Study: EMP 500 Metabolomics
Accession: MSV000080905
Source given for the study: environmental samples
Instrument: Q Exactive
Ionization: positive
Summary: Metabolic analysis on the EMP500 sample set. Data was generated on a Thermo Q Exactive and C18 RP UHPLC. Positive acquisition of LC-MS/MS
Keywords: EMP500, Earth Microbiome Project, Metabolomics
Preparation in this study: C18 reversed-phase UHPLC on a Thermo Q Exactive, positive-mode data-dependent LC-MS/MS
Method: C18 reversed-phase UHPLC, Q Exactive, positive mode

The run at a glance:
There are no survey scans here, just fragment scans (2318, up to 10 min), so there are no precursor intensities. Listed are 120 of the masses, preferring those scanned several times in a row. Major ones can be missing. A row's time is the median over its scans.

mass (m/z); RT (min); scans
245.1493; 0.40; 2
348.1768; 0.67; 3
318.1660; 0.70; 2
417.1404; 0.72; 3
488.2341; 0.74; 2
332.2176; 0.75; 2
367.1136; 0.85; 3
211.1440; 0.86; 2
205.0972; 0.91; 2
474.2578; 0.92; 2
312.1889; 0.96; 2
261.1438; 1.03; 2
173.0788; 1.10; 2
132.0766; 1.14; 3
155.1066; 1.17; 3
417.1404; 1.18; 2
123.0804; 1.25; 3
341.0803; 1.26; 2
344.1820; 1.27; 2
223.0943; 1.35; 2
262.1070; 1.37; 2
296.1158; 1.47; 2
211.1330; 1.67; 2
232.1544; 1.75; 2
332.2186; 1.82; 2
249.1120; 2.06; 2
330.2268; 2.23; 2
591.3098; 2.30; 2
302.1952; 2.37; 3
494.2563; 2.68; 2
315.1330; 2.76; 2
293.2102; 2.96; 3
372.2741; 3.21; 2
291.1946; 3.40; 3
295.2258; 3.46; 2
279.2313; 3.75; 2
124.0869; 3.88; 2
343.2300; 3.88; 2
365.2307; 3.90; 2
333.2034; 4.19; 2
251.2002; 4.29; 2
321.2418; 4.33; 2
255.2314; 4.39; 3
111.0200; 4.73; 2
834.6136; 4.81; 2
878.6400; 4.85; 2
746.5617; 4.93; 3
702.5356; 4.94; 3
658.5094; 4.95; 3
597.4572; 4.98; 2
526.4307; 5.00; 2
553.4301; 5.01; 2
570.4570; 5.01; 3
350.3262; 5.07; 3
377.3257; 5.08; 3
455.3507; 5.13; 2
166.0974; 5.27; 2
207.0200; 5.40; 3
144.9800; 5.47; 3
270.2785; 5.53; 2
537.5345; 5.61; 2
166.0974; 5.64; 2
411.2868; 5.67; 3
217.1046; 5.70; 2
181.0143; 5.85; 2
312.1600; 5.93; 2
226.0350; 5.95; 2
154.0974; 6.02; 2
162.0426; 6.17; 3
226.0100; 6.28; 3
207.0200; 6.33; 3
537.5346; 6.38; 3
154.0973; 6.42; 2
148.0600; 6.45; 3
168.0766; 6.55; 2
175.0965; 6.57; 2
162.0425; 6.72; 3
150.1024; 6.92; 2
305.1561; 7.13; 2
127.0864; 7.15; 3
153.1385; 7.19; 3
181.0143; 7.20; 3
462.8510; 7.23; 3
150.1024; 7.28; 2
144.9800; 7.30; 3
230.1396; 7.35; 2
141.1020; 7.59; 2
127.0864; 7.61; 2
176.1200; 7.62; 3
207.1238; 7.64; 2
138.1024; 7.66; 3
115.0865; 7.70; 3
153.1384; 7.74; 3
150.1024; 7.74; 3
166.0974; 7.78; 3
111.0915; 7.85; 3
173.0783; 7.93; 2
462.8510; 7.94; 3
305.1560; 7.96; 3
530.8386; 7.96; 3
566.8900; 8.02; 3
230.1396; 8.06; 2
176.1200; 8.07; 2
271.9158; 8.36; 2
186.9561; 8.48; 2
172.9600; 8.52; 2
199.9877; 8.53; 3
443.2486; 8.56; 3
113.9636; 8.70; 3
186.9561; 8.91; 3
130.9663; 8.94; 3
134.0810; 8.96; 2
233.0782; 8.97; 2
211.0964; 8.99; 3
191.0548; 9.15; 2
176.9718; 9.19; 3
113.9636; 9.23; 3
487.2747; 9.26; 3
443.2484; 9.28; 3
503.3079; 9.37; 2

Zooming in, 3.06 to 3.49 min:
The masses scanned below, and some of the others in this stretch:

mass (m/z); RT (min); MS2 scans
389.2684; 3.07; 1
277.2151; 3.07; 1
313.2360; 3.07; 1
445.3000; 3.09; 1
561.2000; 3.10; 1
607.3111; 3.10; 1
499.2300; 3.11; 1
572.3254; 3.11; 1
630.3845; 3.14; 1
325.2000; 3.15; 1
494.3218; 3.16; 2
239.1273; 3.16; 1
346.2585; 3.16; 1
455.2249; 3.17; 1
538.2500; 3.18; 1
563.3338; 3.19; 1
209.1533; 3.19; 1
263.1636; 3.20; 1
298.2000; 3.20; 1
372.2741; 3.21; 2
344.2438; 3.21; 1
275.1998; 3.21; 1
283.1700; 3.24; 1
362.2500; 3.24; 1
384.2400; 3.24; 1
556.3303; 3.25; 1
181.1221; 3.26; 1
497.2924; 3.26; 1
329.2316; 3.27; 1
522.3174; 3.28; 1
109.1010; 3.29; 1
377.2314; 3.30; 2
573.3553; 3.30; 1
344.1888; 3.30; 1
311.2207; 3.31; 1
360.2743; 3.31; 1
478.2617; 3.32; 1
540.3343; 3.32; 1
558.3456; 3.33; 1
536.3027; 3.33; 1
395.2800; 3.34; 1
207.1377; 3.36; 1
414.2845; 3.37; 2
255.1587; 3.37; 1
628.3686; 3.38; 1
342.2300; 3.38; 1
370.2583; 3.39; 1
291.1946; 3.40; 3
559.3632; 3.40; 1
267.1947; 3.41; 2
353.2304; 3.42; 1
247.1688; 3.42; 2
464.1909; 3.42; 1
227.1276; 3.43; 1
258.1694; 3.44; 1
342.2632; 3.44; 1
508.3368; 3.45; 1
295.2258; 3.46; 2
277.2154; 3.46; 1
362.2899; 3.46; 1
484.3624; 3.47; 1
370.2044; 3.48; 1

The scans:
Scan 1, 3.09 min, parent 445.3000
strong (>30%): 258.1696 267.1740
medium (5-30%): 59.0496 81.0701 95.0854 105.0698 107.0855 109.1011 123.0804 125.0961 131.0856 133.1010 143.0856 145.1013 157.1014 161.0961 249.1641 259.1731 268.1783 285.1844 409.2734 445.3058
Small ions: 157.1014 C12H13+, 145.1013 C11H13+, 143.0856 C11H11+, 133.1010 C10H13+, 131.0856 C10H11+, 109.1011 C8H13+, 107.0855 C8H11+, 105.0698 C8H9+, 95.0854 C7H11+, 81.0701 C6H9+, 59.0496 C3H7O+. Tentative formulas, best first: C21H41N4O6+, score 0.08.

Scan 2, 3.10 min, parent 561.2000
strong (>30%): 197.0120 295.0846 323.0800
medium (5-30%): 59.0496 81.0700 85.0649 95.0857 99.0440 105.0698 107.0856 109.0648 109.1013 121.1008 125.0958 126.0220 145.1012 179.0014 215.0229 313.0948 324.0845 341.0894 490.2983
Small ions: 145.1012 C11H13+, 121.1008 C9H13+, 109.1013 C8H13+, 107.0856 C8H11+, 105.0698 C8H9+, 95.0857 C7H11+, 85.0649 C5H9O+, 81.0700 C6H9+, 59.0496 C3H7O+.

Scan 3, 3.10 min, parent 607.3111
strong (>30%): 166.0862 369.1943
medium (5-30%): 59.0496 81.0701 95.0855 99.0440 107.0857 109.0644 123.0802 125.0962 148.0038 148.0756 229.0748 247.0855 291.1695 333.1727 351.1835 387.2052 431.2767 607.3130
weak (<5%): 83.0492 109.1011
Ion formula probably C33H43N4O7+. Likely class: Tetrapyrroles and derivatives. This scan alone may not settle the call.
Assigned peaks:
  59.0496 C3H7O+
  81.0701 C6H9+
  83.0492 C5H7O+
  95.0855 C7H11+
  99.0440 C5H7O2+
  107.0857 C8H11+
  109.0644 C7H9O+
  109.1011 C8H13+
  123.0802 C8H11O+
  125.0962 C8H13O+
  148.0756 C9H10NO+
  166.0862 C9H12NO2+
  229.0748 C16H9N2+
  247.0855 C16H11N2O+
  291.1695 C16H23N2O3+
  369.1943 C25H25N2O+
  387.2052 C25H27N2O2+
  607.3130 C33H43N4O7+ (precursor)

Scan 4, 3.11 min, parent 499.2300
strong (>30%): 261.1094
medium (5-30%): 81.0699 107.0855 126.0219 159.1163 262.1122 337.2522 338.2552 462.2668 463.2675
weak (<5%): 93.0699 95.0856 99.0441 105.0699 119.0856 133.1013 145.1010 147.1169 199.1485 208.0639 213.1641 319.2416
Composition C26H36NaO8+; not identified further.
Assigned peaks:
  81.0699 C6H9+
  95.0856 C7H11+
  99.0441 C5H7O2+
  105.0699 C8H9+
  107.0855 C8H11+
  119.0856 C9H11+
  133.1013 C10H13+
  145.1010 C11H13+
  147.1169 C11H15+
  159.1163 C12H15+
  213.1641 C16H21+
  261.1094 C13H18NaO4+
  319.2416 C24H31+
  337.2522 C24H33O+

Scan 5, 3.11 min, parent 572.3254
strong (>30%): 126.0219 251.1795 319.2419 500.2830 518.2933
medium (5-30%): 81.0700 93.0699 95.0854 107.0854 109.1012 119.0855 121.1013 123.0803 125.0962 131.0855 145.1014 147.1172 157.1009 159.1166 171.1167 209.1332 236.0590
C29H50NO8S+; most likely C29H49NO8S as [M+H]+. No structure assigned. Likely class: Steroids and steroid derivatives.
Assigned peaks:
  81.0700 C6H9+
  93.0699 C7H9+
  95.0854 C7H11+
  107.0854 C8H11+
  109.1012 C8H13+
  119.0855 C9H11+
  121.1013 C9H13+
  123.0803 C8H11O+
  125.0962 C8H13O+
  126.0219 C2H8NO3S+
  131.0855 C10H11+
  145.1014 C11H13+
  147.1172 C11H15+
  157.1009 C12H13+
  159.1166 C12H15+
  171.1167 C13H15+
  209.1332 C16H17+
  236.0590 C8H14NO5S+
  251.1795 C19H23+
  500.2830 C29H42NO4S+
  518.2933 C29H44NO5S+ loss of 3 H2O

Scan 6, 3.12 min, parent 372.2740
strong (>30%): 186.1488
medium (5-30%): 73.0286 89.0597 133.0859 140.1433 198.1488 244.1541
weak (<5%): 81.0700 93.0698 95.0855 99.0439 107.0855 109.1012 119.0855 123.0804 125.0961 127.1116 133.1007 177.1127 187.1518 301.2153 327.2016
Ion formula probably C20H38NO5+. This scan alone may not settle the call.
Assigned peaks:
  73.0286 C3H5O2+
  107.0855 C8H11+
  186.1488 C10H20NO2+
  198.1488 C11H20NO2+
  244.1541 C12H22NO4+

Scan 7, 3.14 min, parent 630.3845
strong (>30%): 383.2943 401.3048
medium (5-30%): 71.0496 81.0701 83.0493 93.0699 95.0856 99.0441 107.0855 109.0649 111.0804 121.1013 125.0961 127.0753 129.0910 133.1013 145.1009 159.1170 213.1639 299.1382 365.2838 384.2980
Small ions: 159.1170 C12H15+, 145.1009 C11H13+, 133.1013 C10H13+, 121.1013 C9H13+, 109.0649 C7H9O+, 107.0855 C8H11+, 95.0856 C7H11+, 93.0699 C7H9+, 83.0493 C5H7O+, 81.0701 C6H9+, 71.0496 C4H7O+.

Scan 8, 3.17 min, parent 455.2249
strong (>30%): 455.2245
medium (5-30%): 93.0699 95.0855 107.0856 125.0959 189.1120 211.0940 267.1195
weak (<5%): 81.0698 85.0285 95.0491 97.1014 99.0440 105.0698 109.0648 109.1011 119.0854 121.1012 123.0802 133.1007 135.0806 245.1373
Ion formula probably C21H36NaO9+.
Assigned peaks:
  81.0698 C6H9+
  85.0285 C4H5O2+
  93.0699 C7H9+
  95.0491 C6H7O+
  95.0855 C7H11+
  97.1014 C7H13+
  99.0440 C5H7O2+
  105.0698 C8H9+
  107.0856 C8H11+
  109.0648 C7H9O+
  109.1011 C8H13+
  119.0854 C9H11+
  121.1012 C9H13+
  123.0802 C8H11O+
  125.0959 C8H13O+
  133.1007 C10H13+
  135.0806 C9H11O+
  189.1120 C9H17O4+
  211.0940 C9H16NaO4+
  267.1195 C12H20NaO5+
  455.2245 C21H36NaO9+ (precursor)

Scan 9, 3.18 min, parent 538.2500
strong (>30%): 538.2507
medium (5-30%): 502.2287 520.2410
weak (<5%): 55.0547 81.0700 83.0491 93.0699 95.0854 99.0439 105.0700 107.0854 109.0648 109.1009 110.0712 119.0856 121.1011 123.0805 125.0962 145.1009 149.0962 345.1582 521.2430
Neutral losses: H2O to 520.2410, 2 H2O to 502.2287. Small ions: 149.0962 C10H13O+, 145.1009 C11H13+, 125.0962 C8H13O+, 123.0805 C8H11O+, 121.1011 C9H13+, 119.0856 C9H11+, 109.1009 C8H13+, 107.0854 C8H11+, 105.0700 C8H9+, 95.0854 C7H11+, 93.0699 C7H9+, 81.0700 C6H9+, 55.0547 C4H7+.

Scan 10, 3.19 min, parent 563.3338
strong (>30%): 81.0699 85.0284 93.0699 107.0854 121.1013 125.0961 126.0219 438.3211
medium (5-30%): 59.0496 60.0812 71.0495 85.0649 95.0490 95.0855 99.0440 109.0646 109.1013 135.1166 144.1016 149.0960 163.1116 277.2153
C27H51N2O8S+; most likely C27H50N2O8S as [M+H]+. No structure assigned.
Assigned peaks:
  59.0496 C3H7O+
  60.0812 C3H10N+
  71.0495 C4H7O+
  81.0699 C6H9+
  85.0284 C4H5O2+
  85.0649 C5H9O+
  93.0699 C7H9+
  95.0490 C6H7O+
  95.0855 C7H11+
  99.0440 C5H7O2+
  107.0854 C8H11+
  109.0646 C7H9O+
  109.1013 C8H13+
  121.1013 C9H13+
  125.0961 C8H13O+
  126.0219 C2H8NO3S+
  135.1166 C10H15+
  144.1016 C7H14NO2+
  149.0960 C10H13O+
  163.1116 C11H15O+
  277.2153 C18H29O2+
  438.3211 C25H44NO5+
Possible structures for C27H50N2O8S [M+H]+ (probability):
  C[N+](C)(C)CC(CC(=O)[O-])OC(=O)CCCCCCCC=CCCCCCCCC(=O)NCCS(=O)(=O)O (in silico), p=0.19
  none of these, p=0.81

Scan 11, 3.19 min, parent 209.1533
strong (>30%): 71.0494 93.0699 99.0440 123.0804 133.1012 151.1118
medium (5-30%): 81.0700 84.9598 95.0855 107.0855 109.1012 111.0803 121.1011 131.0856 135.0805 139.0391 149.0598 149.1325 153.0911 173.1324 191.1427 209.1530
C13H21O2+; most likely C13H20O2 as [M+H]+. No structure assigned.
Assigned peaks:
  71.0494 C4H7O+
  81.0700 C6H9+
  93.0699 C7H9+
  95.0855 C7H11+
  99.0440 C5H7O2+
  107.0855 C8H11+
  109.1012 C8H13+
  111.0803 C7H11O+ loss of C6H10O
  121.1011 C9H13+ loss of C4H8O2
  123.0804 C8H11O+ loss of C5H10O
  131.0856 C10H11+
  133.1012 C10H13+ loss of C3H8O2
  135.0805 C9H11O+ loss of C4H10O
  149.1325 C11H17+ loss of C2H4O2
  151.1118 C10H15O+ loss of C3H6O
  153.0911 C9H13O2+ loss of C4H8
  173.1324 C13H17+ loss of 2 H2O
  191.1427 C13H19O+ loss of H2O
  209.1530 C13H21O2+ (precursor)
Possible structures for C13H20O2 [M+H]+ (probability):
  CC(=O)C=CC12OC1(C)CCCC2(C)C, p=0.11
  3,5,5-trimethyl-4-(3-oxobutyl)cyclohex-2-en-1-one, CC(=O)CCC1C(C)=CC(=O)CC1(C)C, p=0.09
  none of these, p=0.80

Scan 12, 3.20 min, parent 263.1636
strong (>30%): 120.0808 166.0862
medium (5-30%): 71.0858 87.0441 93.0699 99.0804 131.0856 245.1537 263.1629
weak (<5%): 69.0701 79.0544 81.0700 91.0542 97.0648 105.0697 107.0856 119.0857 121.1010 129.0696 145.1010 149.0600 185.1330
Small ions: 131.0856 C10H11+, 93.0699 C7H9+, 87.0441 C4H7O2+, 71.0858 C5H11+.

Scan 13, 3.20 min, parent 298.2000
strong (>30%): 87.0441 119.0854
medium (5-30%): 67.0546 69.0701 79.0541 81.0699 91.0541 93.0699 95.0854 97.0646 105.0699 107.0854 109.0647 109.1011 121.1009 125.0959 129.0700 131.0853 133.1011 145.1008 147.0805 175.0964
C16H28NO4+; most likely C16H24O4 as [M+NH4]+. No structure assigned.
Assigned peaks:
  67.0546 C5H7+
  69.0701 C5H9+
  79.0541 C6H7+
  81.0699 C6H9+
  87.0441 C4H7O2+
  91.0541 C7H7+
  93.0699 C7H9+
  95.0854 C7H11+
  97.0646 C6H9O+
  105.0699 C8H9+
  107.0854 C8H11+
  109.0647 C7H9O+
  109.1011 C8H13+
  119.0854 C9H11+
  121.1009 C9H13+
  125.0959 C8H13O+
  129.0700 C10H9+
  131.0853 C10H11+
  133.1011 C10H13+
  145.1008 C11H13+
  147.0805 C10H11O+
  175.0964 C8H15O4+

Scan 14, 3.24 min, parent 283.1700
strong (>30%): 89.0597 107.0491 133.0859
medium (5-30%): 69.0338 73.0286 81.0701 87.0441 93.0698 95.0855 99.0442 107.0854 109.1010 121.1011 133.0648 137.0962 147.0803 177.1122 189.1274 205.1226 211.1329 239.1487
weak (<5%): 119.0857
Composition C19H23O2+; not identified further. This scan alone may not settle the call.
Assigned peaks:
  69.0338 C4H5O+
  73.0286 C3H5O2+
  81.0701 C6H9+
  87.0441 C4H7O2+
  93.0698 C7H9+
  95.0855 C7H11+
  99.0442 C5H7O2+
  107.0491 C7H7O+
  107.0854 C8H11+
  109.1010 C8H13+
  119.0857 C9H11+
  121.1011 C9H13+
  133.0648 C9H9O+
  137.0962 C9H13O+
  147.0803 C10H11O+
  189.1274 C13H17O+ loss of C6H6O
  205.1226 C13H17O2+ loss of C6H6

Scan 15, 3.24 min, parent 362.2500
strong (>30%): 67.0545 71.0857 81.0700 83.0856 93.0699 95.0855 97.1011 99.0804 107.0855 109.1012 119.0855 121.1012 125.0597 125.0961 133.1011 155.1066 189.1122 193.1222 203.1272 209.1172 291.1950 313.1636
Ion formula probably C16H37NNaO6+. Another ion of the same compound would help confirm this.
Assigned peaks:
  67.0545 C5H7+
  71.0857 C5H11+
  81.0700 C6H9+
  83.0856 C6H11+
  93.0699 C7H9+
  95.0855 C7H11+
  97.1011 C7H13+
  99.0804 C6H11O+
  107.0855 C8H11+
  109.1012 C8H13+
  119.0855 C9H11+
  121.1012 C9H13+
  125.0597 C7H9O2+
  125.0961 C8H13O+
  133.1011 C10H13+
  155.1066 C9H15O2+
  189.1122 C9H17O4+
  193.1222 C12H17O2+

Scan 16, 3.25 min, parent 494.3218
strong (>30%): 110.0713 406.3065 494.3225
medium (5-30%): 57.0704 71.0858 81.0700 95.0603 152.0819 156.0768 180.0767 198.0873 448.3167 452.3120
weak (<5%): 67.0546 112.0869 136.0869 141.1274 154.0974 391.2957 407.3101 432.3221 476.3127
C26H44N3O6+; most likely C26H43N3O6 as [M+H]+. No structure assigned. Likely class: Carboxylic acids and derivatives.
Assigned peaks:
  57.0704 C4H9+
  67.0546 C5H7+
  71.0858 C5H11+
  81.0700 C6H9+
  95.0603 C5H7N2+
  110.0713 C5H8N3+
  112.0869 C5H10N3+
  136.0869 C7H10N3+
  141.1274 C9H17O+
  152.0819 C7H10N3O+
  154.0974 C7H12N3O+
  156.0768 C6H10N3O2+
  180.0767 C8H10N3O2+
  198.0873 C8H12N3O3+
  391.2957 C23H39N2O3+
  406.3065 C23H40N3O3+ loss of C3H4O3
  432.3221 C25H42N3O3+ loss of CH2O3
  448.3167 C25H42N3O4+ loss of CH2O2
  452.3120 C24H42N3O5+ loss of C2H2O
  476.3127 C26H42N3O5+ loss of H2O
  494.3225 C26H44N3O6+ (precursor)
Possible structures for C26H43N3O6 [M+H]+ (probability):
  CC(=O)N(C(=O)CCCCCCCCCCCCCCCCC(=O)O)C(Cc1cnc[nH]1)C(=O)O (in silico), p=0.17
  none of these, p=0.83

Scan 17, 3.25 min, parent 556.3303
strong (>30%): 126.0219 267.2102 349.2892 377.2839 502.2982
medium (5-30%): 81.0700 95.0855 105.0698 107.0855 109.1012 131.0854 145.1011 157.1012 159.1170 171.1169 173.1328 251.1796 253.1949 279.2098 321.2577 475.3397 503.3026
C29H50NO7S+; most likely C29H49NO7S as [M+H]+. No structure assigned.
Assigned peaks:
  81.0700 C6H9+
  95.0855 C7H11+
  105.0698 C8H9+
  107.0855 C8H11+
  109.1012 C8H13+
  126.0219 C2H8NO3S+
  131.0854 C10H11+
  145.1011 C11H13+
  157.1012 C12H13+
  159.1170 C12H15+
  171.1169 C13H15+
  173.1328 C13H17+
  251.1796 C19H23+
  253.1949 C19H25+
  267.2102 C20H27+
  279.2098 C21H27+
  349.2892 C26H37+
  377.2839 C27H37O+
  475.3397 C29H47O5+ loss of H3NO2S
  502.2982 C29H44NO4S+ loss of 3 H2O

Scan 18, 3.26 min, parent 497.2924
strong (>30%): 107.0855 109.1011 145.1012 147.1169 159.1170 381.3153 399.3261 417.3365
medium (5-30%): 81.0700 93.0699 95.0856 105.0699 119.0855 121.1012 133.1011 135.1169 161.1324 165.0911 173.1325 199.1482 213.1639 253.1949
Composition C27H45O6S+; not identified further.
Assigned peaks:
  81.0700 C6H9+
  93.0699 C7H9+
  95.0856 C7H11+
  105.0699 C8H9+
  107.0855 C8H11+
  109.1011 C8H13+
  119.0855 C9H11+
  121.1012 C9H13+
  133.1011 C10H13+
  135.1169 C10H15+
  145.1012 C11H13+
  147.1169 C11H15+
  159.1170 C12H15+
  161.1324 C12H17+
  165.0911 C10H13O2+
  173.1325 C13H17+
  199.1482 C15H19+
  213.1639 C16H21+
  253.1949 C19H25+
  399.3261 C27H43O2+ loss of H2O4S
  417.3365 C27H45O3+ loss of SO3

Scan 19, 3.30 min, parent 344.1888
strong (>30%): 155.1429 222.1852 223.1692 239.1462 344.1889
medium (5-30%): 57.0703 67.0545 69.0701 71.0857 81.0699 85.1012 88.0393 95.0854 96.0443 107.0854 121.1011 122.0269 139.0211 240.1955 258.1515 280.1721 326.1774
C17H30NO4S+; most likely C17H29NO4S as [M+H]+. No structure assigned.
Assigned peaks:
  57.0703 C4H9+
  67.0545 C5H7+
  69.0701 C5H9+
  71.0857 C5H11+
  81.0699 C6H9+
  85.1012 C6H13+
  88.0393 C3H6NO2+
  95.0854 C7H11+
  96.0443 C5H6NO+
  107.0854 C8H11+
  121.1011 C9H13+
  122.0269 C3H8NO2S+
  139.0211 C7H7OS+
  155.1429 C10H19O+
  222.1852 C14H24NO+
  223.1692 C14H23O2+
  239.1462 C14H23OS+
  240.1955 C14H26NO2+
  258.1515 C13H24NO2S+ loss of C4H6O2
  280.1721 C16H26NOS+ loss of CH2O2 + H2O
  326.1774 C17H28NO3S+ loss of H2O
  344.1889 C17H30NO4S+ (precursor)

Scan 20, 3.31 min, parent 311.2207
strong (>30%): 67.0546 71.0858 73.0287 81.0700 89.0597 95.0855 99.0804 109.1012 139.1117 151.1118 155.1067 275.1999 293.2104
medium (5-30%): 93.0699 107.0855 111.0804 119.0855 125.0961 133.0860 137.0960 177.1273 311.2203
Level 3: related to FA 18:3;O, with +O (+15.9949 Da). Formula C18H30O4, [M+H]+. The formula is firmer than the structure.
Assigned peaks:
  67.0546 C5H7+
  71.0858 C5H11+
  73.0287 C3H5O2+
  81.0700 C6H9+
  93.0699 C7H9+
  95.0855 C7H11+
  99.0804 C6H11O+
  107.0855 C8H11+
  109.1012 C8H13+
  111.0804 C7H11O+
  119.0855 C9H11+
  125.0961 C8H13O+
  137.0960 C9H13O+
  139.1117 C9H15O+
  151.1118 C10H15O+
  177.1273 C12H17O+
  293.2104 C18H29O3+ loss of H2O
  311.2203 C18H31O4+ (precursor)

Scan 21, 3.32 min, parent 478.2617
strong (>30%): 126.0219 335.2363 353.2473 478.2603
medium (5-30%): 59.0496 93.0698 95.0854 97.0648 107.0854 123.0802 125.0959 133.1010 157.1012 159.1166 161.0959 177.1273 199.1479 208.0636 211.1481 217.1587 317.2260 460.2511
C26H40NO5S+; most likely C26H39NO5S as [M+H]+. No structure assigned.
Assigned peaks:
  59.0496 C3H7O+
  93.0698 C7H9+
  95.0854 C7H11+
  97.0648 C6H9O+
  107.0854 C8H11+
  123.0802 C8H11O+
  125.0959 C8H13O+
  126.0219 C2H8NO3S+
  133.1010 C10H13+
  157.1012 C12H13+
  159.1166 C12H15+
  161.0959 C11H13O+
  177.1273 C12H17O+
  199.1479 C15H19+
  208.0636 C7H14NO4S+
  211.1481 C16H19+
  217.1587 C15H21O+
  317.2260 C24H29+
  335.2363 C24H31O+
  353.2473 C24H33O2+
  460.2511 C26H38NO4S+ loss of H2O
  478.2603 C26H40NO5S+ (precursor)
Possible structures (probability):
  CC(CCC(=O)NCCS(=O)(=O)O)C1CCC2C3C=CC4=CC(=O)CCC4(C)C3CCC12C as [M+H]+ (in silico), p=0.17
  CC(CCC(=O)NCCS(=O)(=O)O)C1CCC2C3C(O)CC4=CC(=O)CCC4(C)C3CCC12C as [M+H-H2O]+, p=0.06
  none of these, p=0.77

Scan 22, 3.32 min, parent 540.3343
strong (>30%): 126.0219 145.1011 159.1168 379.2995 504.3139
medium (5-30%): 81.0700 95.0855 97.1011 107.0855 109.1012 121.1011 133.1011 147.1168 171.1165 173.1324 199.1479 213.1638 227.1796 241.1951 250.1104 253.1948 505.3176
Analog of Tauro-Obeticholic acid (CCC1C(O)C2C3CCC(C(C)CCC(=O)NCCS(=O)(=O)O)C3(C)CCC2C2(C)CCC(O)CC12); mass difference +12.0000, +C. Formula C29H49NO6S, [M+H]+. The scaffold is a hypothesis.
Assigned peaks:
  81.0700 C6H9+
  95.0855 C7H11+
  107.0855 C8H11+
  109.1012 C8H13+
  121.1011 C9H13+
  126.0219 C2H8NO3S+
  133.1011 C10H13+
  145.1011 C11H13+
  147.1168 C11H15+
  159.1168 C12H15+
  171.1165 C13H15+
  173.1324 C13H17+
  199.1479 C15H19+
  213.1638 C16H21+
  241.1951 C18H25+
  379.2995 C27H39O+
  504.3139 C29H46NO4S+ loss of 2 H2O

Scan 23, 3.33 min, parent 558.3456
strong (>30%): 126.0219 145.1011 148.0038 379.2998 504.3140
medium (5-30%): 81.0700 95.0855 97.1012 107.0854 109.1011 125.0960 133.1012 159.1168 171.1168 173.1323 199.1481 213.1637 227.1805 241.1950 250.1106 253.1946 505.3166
C29H52NO7S+; most likely C29H51NO7S as [M+H]+. No structure assigned.
Assigned peaks:
  81.0700 C6H9+
  95.0855 C7H11+
  97.1012 C7H13+
  107.0854 C8H11+
  109.1011 C8H13+
  125.0960 C8H13O+
  126.0219 C2H8NO3S+
  133.1012 C10H13+
  145.1011 C11H13+
  159.1168 C12H15+
  171.1168 C13H15+
  173.1323 C13H17+
  199.1481 C15H19+
  213.1637 C16H21+
  227.1805 C17H23+
  241.1950 C18H25+
  250.1106 C10H20NO4S+
  253.1946 C19H25+
  379.2998 C27H39O+
  504.3140 C29H46NO4S+ loss of 3 H2O

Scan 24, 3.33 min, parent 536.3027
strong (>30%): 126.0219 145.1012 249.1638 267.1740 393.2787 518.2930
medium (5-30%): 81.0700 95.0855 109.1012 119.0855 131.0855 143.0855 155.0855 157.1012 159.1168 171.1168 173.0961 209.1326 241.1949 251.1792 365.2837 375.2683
Composition C29H46NO6S+; not identified further.
Assigned peaks:
  81.0700 C6H9+
  95.0855 C7H11+
  109.1012 C8H13+
  119.0855 C9H11+
  126.0219 C2H8NO3S+
  131.0855 C10H11+
  143.0855 C11H11+
  145.1012 C11H13+
  155.0855 C12H11+
  157.1012 C12H13+
  159.1168 C12H15+
  171.1168 C13H15+
  173.0961 C12H13O+
  209.1326 C16H17+
  241.1949 C18H25+
  249.1638 C19H21+
  251.1792 C19H23+
  267.1740 C19H23O+
  365.2837 C26H37O+
  375.2683 C27H35O+
  393.2787 C27H37O2+
  518.2930 C29H44NO5S+ loss of H2O

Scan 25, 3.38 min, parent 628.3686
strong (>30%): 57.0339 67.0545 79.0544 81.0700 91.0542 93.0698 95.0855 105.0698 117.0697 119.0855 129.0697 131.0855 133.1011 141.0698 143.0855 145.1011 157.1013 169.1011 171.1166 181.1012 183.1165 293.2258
Small ions: 171.1166 C13H15+, 169.1011 C13H13+, 157.1013 C12H13+, 145.1011 C11H13+, 143.0855 C11H11+, 141.0698 C11H9+, 133.1011 C10H13+, 131.0855 C10H11+, 129.0697 C10H9+, 119.0855 C9H11+, 117.0697 C9H9+, 105.0698 C8H9+, 95.0855 C7H11+, 93.0698 C7H9+, 91.0542 C7H7+, 81.0700 C6H9+, 79.0544 C6H7+, 67.0545 C5H7+, 57.0339 C3H5O+. Commonly read as 91.0542 (benzyl or tropylium), though other structures fit. Tentative formulas, best first: C32H54NO11+, score 0.47.

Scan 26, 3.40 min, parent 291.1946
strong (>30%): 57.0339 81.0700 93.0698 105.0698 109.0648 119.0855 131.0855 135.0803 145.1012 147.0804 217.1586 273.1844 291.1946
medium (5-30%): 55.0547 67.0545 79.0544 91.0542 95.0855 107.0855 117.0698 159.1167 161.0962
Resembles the [M+H-H2O]+ spectrum of FA 18:3;O2 (m/z 293.2111); the precursor differs by -H2. That gives C18H27O3+. The formula is firmer than the structure.
Assigned peaks:
  55.0547 C4H7+
  57.0339 C3H5O+
  67.0545 C5H7+
  79.0544 C6H7+
  81.0700 C6H9+
  91.0542 C7H7+
  93.0698 C7H9+
  95.0855 C7H11+
  105.0698 C8H9+
  107.0855 C8H11+
  109.0648 C7H9O+
  117.0698 C9H9+
  119.0855 C9H11+
  131.0855 C10H11+
  135.0803 C9H11O+
  145.1012 C11H13+
  147.0804 C10H11O+
  159.1167 C12H15+
  161.0962 C11H13O+
  273.1844 C18H25O2+ loss of H2O
  291.1946 C18H27O3+ (precursor)

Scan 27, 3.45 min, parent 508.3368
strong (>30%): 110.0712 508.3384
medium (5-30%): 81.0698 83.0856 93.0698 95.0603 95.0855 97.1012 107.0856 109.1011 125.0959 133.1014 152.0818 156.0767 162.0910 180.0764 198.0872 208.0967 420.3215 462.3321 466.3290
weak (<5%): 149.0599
Ion formula probably C27H46N3O6+.
Assigned peaks:
  81.0698 C6H9+
  83.0856 C6H11+
  93.0698 C7H9+
  95.0603 C5H7N2+
  95.0855 C7H11+
  97.1012 C7H13+
  107.0856 C8H11+
  109.1011 C8H13+
  110.0712 C5H8N3+
  125.0959 C8H13O+
  133.1014 C10H13+
  149.0599 C9H9O2+
  152.0818 C7H10N3O+
  156.0767 C6H10N3O2+
  162.0910 C10H12NO+
  180.0764 C8H10N3O2+
  198.0872 C8H12N3O3+
  208.0967 C11H14NO3+
  420.3215 C24H42N3O3+ loss of C3H4O3
  462.3321 C26H44N3O4+ loss of CH2O2
  466.3290 C25H44N3O5+ loss of C2H2O
  508.3384 C27H46N3O6+ (precursor)

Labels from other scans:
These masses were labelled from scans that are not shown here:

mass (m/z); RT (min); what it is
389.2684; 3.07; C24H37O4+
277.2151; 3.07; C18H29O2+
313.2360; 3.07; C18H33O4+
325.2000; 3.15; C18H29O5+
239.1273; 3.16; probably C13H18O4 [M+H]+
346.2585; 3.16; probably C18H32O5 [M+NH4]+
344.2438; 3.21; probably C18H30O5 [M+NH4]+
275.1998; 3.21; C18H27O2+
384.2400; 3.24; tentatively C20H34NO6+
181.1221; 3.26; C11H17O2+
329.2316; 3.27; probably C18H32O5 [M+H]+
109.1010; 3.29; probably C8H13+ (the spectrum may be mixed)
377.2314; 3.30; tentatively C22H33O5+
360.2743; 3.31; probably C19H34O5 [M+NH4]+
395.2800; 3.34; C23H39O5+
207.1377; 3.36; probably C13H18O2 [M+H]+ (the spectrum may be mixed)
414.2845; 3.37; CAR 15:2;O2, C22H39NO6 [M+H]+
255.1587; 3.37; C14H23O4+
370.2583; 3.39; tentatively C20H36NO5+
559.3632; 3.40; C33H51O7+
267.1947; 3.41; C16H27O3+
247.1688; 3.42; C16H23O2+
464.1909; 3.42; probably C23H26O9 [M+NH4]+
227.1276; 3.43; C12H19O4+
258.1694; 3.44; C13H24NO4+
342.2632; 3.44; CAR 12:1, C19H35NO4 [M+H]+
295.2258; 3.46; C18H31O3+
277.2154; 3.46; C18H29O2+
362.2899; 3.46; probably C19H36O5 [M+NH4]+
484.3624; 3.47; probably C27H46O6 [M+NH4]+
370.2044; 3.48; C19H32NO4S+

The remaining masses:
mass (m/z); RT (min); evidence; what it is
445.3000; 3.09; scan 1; unknown
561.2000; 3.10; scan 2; unknown
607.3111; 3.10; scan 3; tentatively C33H43N4O7+
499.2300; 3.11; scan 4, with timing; probably [2M+Na]+ of the molecule that gives 239.1273 (C13H18O4)
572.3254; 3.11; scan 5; probably C29H49NO8S [M+H]+
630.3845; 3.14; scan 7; unknown
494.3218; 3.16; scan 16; probably C26H43N3O6 [M+H]+
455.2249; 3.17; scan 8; tentatively C21H36NaO9+
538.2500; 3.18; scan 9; unknown
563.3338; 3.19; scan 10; probably C27H50N2O8S [M+H]+
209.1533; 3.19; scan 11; probably C13H20O2 [M+H]+
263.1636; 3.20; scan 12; unknown
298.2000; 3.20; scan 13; probably C16H24O4 [M+NH4]+
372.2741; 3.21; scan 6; tentatively C20H38NO5+
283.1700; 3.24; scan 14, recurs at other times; probably C19H23O2+ (perhaps background, or a peak's tail)
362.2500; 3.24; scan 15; tentatively C16H37NNaO6+
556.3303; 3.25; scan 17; probably C29H49NO7S [M+H]+
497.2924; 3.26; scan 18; C27H45O6S+
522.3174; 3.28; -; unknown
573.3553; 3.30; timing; probably [M+NH4]+ of the molecule that gives 556.3303 (C29H49NO7S)
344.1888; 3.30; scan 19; probably C17H29NO4S [M+H]+
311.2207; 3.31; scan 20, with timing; probably [M+H-H2O]+ of the molecule that gives 329.2316 (C18H32O5)
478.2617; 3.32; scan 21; probably C26H39NO5S [M+H]+
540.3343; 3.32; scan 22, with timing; probably [M+H-H2O]+ of the molecule that gives 558.3456 (C29H51NO7S)
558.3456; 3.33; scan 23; probably C29H51NO7S [M+H]+
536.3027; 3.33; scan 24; C29H46NO6S+
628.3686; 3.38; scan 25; unknown
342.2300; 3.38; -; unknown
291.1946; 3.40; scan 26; C18H27O3+
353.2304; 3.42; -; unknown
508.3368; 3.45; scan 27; tentatively C27H46N3O6+

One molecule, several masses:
- At 3.16 min, 2 masses probably come from one molecule, C13H18O4: 239.1273 [M+H]+ and 499.2300 [2M+Na]+.
- At 3.25 min, 2 masses probably come from one molecule, C29H49NO7S: 556.3303 [M+H]+ and 573.3553 [M+NH4]+.
- At 3.27 min, 2 masses probably come from one molecule, C18H32O5: 329.2316 [M+H]+ and 311.2207 [M+H-H2O]+.
- At 3.33 min, 2 masses probably come from one molecule, C29H51NO7S: 558.3456 [M+H]+ and 540.3343 [M+H-H2O]+.